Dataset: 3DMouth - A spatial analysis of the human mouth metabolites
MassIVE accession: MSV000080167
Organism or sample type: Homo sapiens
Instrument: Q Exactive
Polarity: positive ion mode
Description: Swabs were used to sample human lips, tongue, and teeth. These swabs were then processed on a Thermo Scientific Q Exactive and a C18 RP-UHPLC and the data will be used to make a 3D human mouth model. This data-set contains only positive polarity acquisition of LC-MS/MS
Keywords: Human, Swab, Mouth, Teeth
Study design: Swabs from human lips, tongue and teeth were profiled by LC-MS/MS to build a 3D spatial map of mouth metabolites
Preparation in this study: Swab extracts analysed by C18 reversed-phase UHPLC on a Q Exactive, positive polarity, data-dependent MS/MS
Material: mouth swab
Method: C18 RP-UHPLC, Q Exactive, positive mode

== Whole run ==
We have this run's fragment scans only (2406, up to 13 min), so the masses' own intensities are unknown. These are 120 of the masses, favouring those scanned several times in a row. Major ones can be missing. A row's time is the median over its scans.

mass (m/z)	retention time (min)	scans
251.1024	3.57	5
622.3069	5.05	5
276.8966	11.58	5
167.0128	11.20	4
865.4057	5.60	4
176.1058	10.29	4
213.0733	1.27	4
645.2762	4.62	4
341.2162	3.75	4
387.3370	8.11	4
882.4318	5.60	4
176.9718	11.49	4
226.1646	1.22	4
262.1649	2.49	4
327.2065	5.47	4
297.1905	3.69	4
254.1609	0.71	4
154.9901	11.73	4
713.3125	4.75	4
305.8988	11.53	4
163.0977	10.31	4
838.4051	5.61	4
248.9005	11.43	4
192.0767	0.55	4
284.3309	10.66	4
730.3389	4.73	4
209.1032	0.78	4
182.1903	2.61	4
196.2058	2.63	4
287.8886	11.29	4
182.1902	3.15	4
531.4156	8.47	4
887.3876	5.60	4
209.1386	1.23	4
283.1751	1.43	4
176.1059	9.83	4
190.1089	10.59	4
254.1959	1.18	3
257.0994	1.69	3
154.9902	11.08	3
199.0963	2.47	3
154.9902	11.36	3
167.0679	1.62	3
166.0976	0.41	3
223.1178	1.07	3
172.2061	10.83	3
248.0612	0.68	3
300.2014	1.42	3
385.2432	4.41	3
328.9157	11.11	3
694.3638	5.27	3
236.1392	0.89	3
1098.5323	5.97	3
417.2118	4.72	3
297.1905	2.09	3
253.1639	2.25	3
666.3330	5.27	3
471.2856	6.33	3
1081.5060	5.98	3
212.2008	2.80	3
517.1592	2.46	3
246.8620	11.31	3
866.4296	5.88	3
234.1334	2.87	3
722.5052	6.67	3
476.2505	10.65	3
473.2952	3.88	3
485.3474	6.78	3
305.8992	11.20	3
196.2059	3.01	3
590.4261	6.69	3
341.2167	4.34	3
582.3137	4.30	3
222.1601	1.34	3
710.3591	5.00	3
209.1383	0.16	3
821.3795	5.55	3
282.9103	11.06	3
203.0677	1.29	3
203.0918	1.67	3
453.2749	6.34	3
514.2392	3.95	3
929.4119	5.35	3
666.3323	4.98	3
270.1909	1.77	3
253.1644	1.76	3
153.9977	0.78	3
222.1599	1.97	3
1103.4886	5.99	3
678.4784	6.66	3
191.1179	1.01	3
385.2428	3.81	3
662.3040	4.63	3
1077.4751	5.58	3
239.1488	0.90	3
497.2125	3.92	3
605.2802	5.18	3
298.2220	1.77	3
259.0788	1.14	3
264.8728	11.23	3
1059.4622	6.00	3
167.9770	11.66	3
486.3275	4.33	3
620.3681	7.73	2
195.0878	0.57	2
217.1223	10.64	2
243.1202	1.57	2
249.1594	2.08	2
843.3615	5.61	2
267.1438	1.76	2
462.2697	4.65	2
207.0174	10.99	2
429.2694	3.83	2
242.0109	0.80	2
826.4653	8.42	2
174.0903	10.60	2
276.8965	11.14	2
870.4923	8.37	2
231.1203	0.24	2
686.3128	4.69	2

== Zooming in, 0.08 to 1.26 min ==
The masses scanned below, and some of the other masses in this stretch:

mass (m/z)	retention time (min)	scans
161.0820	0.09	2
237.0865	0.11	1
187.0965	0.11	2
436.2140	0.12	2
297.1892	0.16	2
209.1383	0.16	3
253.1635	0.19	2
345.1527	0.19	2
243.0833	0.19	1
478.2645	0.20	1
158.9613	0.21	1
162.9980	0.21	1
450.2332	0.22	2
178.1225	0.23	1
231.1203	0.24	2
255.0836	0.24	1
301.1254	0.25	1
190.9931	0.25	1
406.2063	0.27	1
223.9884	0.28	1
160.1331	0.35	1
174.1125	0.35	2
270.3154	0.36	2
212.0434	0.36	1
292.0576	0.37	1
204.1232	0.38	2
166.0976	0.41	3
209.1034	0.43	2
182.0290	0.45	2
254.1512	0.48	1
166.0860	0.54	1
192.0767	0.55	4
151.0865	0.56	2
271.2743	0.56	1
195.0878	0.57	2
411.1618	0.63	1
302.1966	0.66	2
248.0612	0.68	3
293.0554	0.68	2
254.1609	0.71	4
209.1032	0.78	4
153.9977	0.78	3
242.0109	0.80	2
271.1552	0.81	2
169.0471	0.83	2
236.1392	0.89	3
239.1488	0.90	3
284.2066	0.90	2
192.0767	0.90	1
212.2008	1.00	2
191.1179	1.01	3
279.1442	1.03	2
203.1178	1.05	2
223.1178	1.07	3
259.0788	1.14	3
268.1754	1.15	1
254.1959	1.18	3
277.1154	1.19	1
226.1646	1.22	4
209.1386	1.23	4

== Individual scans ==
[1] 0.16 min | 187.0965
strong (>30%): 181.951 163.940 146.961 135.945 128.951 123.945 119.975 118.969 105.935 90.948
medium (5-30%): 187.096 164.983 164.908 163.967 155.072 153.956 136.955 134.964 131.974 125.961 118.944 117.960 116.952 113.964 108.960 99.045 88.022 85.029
Reads as inorganic or metal-containing ion. Confidence 0.80.

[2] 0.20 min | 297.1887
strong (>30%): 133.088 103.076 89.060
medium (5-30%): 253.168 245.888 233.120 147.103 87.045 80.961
C13H29O7+; most likely C13H28O7 as [M+H]+. No structure assigned. This scan alone may not settle the call. Confidence 0.74.
Structure candidates for C13H28O7 [M+H]+, most likely first: 40% hexaethylene glycol monomethyl ether, COCCOCCOCCOCCOCCOCCO | 60% not listed

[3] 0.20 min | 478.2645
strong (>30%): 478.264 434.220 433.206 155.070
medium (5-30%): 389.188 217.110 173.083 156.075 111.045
Mass differences fit C2H7N to 433.206. Ranked ion formulas (unconfirmed): C22H40NO10+ 0.23. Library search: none.

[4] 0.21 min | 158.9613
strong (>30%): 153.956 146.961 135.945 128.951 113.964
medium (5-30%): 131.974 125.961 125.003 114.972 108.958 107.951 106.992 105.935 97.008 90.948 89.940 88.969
Reads as salt cluster ion. Confidence 0.80.

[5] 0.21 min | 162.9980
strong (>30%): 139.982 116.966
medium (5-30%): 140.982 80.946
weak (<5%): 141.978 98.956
Reads as inorganic or metal-containing ion. Confidence 0.80.

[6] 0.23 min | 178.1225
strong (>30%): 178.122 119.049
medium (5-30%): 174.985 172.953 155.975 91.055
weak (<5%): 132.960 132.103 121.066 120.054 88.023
Mass differences fit C3H9N to 119.049. Ion formula probably C11H16NO+. Confidence 0.87.

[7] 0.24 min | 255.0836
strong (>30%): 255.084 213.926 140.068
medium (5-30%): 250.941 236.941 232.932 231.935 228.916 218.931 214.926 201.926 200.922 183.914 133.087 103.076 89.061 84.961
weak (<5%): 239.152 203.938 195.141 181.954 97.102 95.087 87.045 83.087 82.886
Ion formula probably C10H16NaO6+. This ion alone may not settle the call. Much of the strong signal is not assigned to this ion.

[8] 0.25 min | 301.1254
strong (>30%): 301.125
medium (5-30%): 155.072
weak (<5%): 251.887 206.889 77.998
Ion formula probably C12H22NaO7+. This scan alone may not settle the call. Confidence 0.77.

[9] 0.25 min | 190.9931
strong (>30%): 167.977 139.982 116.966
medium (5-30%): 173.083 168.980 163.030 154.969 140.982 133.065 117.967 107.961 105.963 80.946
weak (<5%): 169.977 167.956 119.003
Reads as inorganic or metal-containing ion. Confidence 0.80.

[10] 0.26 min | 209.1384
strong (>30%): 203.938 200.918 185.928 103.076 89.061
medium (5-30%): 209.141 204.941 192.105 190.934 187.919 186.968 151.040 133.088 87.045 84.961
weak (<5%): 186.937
Fragments: 103.076 C5H11O2+, 89.061 C4H9O2+. Ion formula C9H21O5+; adduct and structure open.

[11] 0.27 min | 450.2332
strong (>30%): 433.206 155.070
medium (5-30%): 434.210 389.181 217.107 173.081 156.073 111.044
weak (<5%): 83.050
Mass differences fit NH3 to 433.206. [M+NH4]+ of C20H32O10, probably 1,4,7,14,17,20-hexaoxacyclohexacosane-8,13,21,26-tetrone, O=C1CCCCC(=O)OCCOCCOC(=O)CCCCC(=O)OCCOCCO1. Confidence 0.74.
Structure candidates for C20H32O10 [M+NH4]+, most likely first: 74% 1,4,7,14,17,20-hexaoxacyclohexacosane-8,13,21,26-tetrone, O=C1CCCCC(=O)OCCOCCOC(=O)CCCCC(=O)OCCOCCO1 | 26% not listed

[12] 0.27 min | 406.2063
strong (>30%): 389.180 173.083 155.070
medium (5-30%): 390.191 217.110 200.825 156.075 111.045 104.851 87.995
Mass differences fit NH3 to 389.180. Tentatively 1,4,7,14,17-pentaoxacyclotricosane-8,13,18,23-tetrone, O=C1CCCCC(=O)OCCOC(=O)CCCCC(=O)OCCOCCO1 or a related isomer (C18H28O9, [M+NH4]+). Confidence 0.53.
Structure candidates for C18H28O9 [M+NH4]+, most likely first: 38% 1,4,7,14,17-pentaoxacyclotricosane-8,13,18,23-tetrone, O=C1CCCCC(=O)OCCOC(=O)CCCCC(=O)OCCOCCO1 | 62% not listed

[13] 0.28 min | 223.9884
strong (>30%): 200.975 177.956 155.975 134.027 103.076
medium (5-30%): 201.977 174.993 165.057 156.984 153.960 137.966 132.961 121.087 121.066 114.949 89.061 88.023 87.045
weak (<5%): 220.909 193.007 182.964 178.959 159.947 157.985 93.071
Reads as inorganic or metal-containing ion. Confidence 0.80.

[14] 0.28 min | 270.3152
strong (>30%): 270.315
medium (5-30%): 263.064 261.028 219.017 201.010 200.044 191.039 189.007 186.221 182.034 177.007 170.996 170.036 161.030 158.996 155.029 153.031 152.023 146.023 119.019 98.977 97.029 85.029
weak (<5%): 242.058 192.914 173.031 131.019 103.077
Ion formula probably C18H40N+. This scan alone may not settle the call. Much of the strong signal is not assigned to this ion.

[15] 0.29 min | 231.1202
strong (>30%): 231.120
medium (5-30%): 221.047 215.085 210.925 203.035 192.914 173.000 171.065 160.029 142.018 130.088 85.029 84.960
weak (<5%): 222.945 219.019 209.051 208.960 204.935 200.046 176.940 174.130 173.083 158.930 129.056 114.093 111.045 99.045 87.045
Ion formula probably C9H20NaO5+. This scan alone may not settle the call.

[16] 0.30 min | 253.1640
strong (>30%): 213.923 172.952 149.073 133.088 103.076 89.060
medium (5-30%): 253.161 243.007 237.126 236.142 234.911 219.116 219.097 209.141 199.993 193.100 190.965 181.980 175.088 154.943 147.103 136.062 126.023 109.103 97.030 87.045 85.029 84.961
Tentatively 2,5,8,11,14-Pentaoxahexadecan-16-ol, COCCOCCOCCOCCOCCO or a related isomer (C11H24O6, [M+H]+). Much of the strong signal is not assigned to this ion.

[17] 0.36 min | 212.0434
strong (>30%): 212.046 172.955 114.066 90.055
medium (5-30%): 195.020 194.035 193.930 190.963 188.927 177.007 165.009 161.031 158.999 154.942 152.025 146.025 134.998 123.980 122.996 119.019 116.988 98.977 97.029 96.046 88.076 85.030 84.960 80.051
Fragments: 114.066 C4H8N3O+, 90.055 C3H8NO2+. C4H11N3O5P+; most likely C4H10N3O5P as [M+H]+. No structure assigned. Confidence 0.91.
Structure candidates for C4H10N3O5P [M+H]+, most likely first: 40% Phosphocreatine, CN(CC(=O)O)C(=N)NP(=O)(O)O | 60% not listed

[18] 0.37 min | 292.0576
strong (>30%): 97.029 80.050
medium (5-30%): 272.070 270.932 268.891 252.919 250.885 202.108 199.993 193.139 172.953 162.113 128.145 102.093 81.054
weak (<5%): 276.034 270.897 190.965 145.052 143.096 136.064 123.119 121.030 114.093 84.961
Peaks explained: 145.052 C6H9O4+, 123.119 C9H15+, 121.030 C7H5O2+, 102.093 C5H12NO+, 97.029 C5H5O2+, 80.050 C5H6N+. Ion formula probably C10H15NO7P+. Confidence 0.82.
Structure candidates for C10H15NO7P [M+H]+, most likely first: 33% O=P(O)(O)OCC1OC([n+]2ccccc2)C(O)C1O | 67% not listed

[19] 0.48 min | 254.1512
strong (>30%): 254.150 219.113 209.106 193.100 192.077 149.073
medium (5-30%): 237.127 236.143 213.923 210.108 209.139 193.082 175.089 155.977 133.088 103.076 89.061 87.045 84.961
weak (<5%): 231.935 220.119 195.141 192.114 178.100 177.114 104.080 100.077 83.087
Formula only (level 4): C12H19N3O3, [M+H]+.

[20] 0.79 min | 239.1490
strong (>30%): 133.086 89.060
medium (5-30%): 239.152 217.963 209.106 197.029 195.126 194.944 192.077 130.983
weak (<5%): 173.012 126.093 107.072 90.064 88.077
C10H23O6+; most likely C10H22O6 as [M+H]+. No structure assigned. Confidence 0.93.
Structure candidates for C10H22O6 [M+H]+, most likely first: 40% pentaethylene glycol, OCCOCCOCCOCCOCCO | 60% not listed

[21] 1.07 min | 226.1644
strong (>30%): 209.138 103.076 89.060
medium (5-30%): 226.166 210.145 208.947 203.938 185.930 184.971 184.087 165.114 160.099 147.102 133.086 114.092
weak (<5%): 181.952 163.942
Ion formula C9H24NO5+; adduct and structure open. Confidence 1.00. Likely class: Organooxygen compounds.

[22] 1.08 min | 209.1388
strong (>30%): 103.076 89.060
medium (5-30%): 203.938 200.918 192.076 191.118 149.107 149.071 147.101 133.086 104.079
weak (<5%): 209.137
[M+H]+ of C9H20O5, probably COCCOCCOCCOCCO. Confidence 0.74. Likely class: Organooxygen compounds.
Structure candidates for C9H20O5 [M+H]+, most likely first: 74% COCCOCCOCCOCCO | 26% not listed

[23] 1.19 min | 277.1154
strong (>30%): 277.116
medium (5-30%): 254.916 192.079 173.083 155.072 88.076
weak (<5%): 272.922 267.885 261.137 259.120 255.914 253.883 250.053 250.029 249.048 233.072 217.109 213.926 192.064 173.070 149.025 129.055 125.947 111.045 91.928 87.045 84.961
C12H18N2NaO4+; most likely C12H18N2O4 as [M+Na]+. No structure assigned. Confidence 0.90. Likely class: Benzene and substituted derivatives. This ion alone may not settle the call.

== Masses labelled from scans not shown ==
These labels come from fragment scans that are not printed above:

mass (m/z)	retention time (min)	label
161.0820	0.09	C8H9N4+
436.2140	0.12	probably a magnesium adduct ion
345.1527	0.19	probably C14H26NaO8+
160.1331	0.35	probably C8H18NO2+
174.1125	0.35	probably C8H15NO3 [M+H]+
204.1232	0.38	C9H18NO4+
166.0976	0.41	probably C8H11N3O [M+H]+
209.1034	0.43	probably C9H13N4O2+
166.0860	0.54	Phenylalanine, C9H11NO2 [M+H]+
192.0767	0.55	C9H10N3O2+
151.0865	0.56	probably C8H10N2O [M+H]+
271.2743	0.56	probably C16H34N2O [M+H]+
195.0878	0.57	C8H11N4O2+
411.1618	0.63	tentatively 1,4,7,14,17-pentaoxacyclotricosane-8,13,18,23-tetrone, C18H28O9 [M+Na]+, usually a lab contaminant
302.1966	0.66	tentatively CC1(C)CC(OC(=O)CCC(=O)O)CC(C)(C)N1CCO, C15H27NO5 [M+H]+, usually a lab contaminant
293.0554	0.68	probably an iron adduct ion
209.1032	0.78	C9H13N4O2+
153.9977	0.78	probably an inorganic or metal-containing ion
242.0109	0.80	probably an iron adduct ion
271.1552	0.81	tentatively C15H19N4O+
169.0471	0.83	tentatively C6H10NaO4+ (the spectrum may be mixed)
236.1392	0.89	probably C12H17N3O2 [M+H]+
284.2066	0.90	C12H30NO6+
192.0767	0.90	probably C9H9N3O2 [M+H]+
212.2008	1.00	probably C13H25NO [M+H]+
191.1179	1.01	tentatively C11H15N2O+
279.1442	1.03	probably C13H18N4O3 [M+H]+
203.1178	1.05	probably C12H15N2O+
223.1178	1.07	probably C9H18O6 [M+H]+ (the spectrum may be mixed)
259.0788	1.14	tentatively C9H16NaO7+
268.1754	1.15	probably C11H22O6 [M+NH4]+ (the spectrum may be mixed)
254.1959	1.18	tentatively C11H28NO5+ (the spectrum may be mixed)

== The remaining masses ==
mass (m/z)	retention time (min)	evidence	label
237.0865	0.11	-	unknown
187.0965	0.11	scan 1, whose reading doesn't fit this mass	unknown
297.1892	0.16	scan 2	probably C13H28O7 [M+H]+
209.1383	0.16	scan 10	probably C9H21O5+
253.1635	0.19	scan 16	tentatively 2,5,8,11,14-Pentaoxahexadecan-16-ol or an isomer, C11H24O6 [M+H]+ (the spectrum may be mixed), usually a lab contaminant
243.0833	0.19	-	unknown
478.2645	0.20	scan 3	unknown
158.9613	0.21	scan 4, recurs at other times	probably a salt cluster ion (perhaps background, or a peak's tail)
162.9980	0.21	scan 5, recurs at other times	probably an inorganic or metal-containing ion (perhaps background, or a peak's tail)
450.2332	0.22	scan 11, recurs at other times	likely 1,4,7,14,17,20-hexaoxacyclohexacosane-8,13,21,26-tetrone, C20H32O10 [M+NH4]+, usually a lab contaminant (perhaps background, or a peak's tail)
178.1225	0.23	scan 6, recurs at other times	tentatively C11H16NO+ (perhaps background, or a peak's tail)
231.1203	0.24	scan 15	tentatively C9H20NaO5+
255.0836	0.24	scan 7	tentatively C10H16NaO6+ (the spectrum may be mixed)
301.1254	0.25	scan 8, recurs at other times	tentatively C12H22NaO7+ (perhaps background, or a peak's tail)
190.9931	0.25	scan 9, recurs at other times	probably an inorganic or metal-containing ion (perhaps background, or a peak's tail)
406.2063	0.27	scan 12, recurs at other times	tentatively 1,4,7,14,17-pentaoxacyclotricosane-8,13,18,23-tetrone or an isomer, C18H28O9 [M+NH4]+, usually a lab contaminant (perhaps background, or a peak's tail)
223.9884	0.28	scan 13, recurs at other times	probably an inorganic or metal-containing ion (perhaps background, or a peak's tail)
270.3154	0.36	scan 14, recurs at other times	tentatively C18H40N+ (the spectrum may be mixed) (perhaps background, or a peak's tail)
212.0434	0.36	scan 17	probably C4H10N3O5P [M+H]+
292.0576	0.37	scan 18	tentatively C10H15NO7P+
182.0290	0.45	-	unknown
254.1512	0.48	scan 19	probably C12H19N3O3 [M+H]+
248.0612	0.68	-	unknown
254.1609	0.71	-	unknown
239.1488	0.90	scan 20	probably C10H22O6 [M+H]+
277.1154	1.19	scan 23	probably C12H18N2O4 [M+Na]+
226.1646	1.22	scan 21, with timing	probably [M+NH4]+ of the molecule that gives 209.1386 (likely COCCOCCOCCOCCO), usually a lab contaminant
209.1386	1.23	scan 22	likely COCCOCCOCCOCCO, C9H20O5 [M+H]+, usually a lab contaminant

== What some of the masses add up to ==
- At 1.23 min, 2 masses probably come from one molecule, likely COCCOCCOCCOCCO (C9H20O5), usually a lab contaminant: 209.1386 [M+H]+ and 226.1646 [M+NH4]+.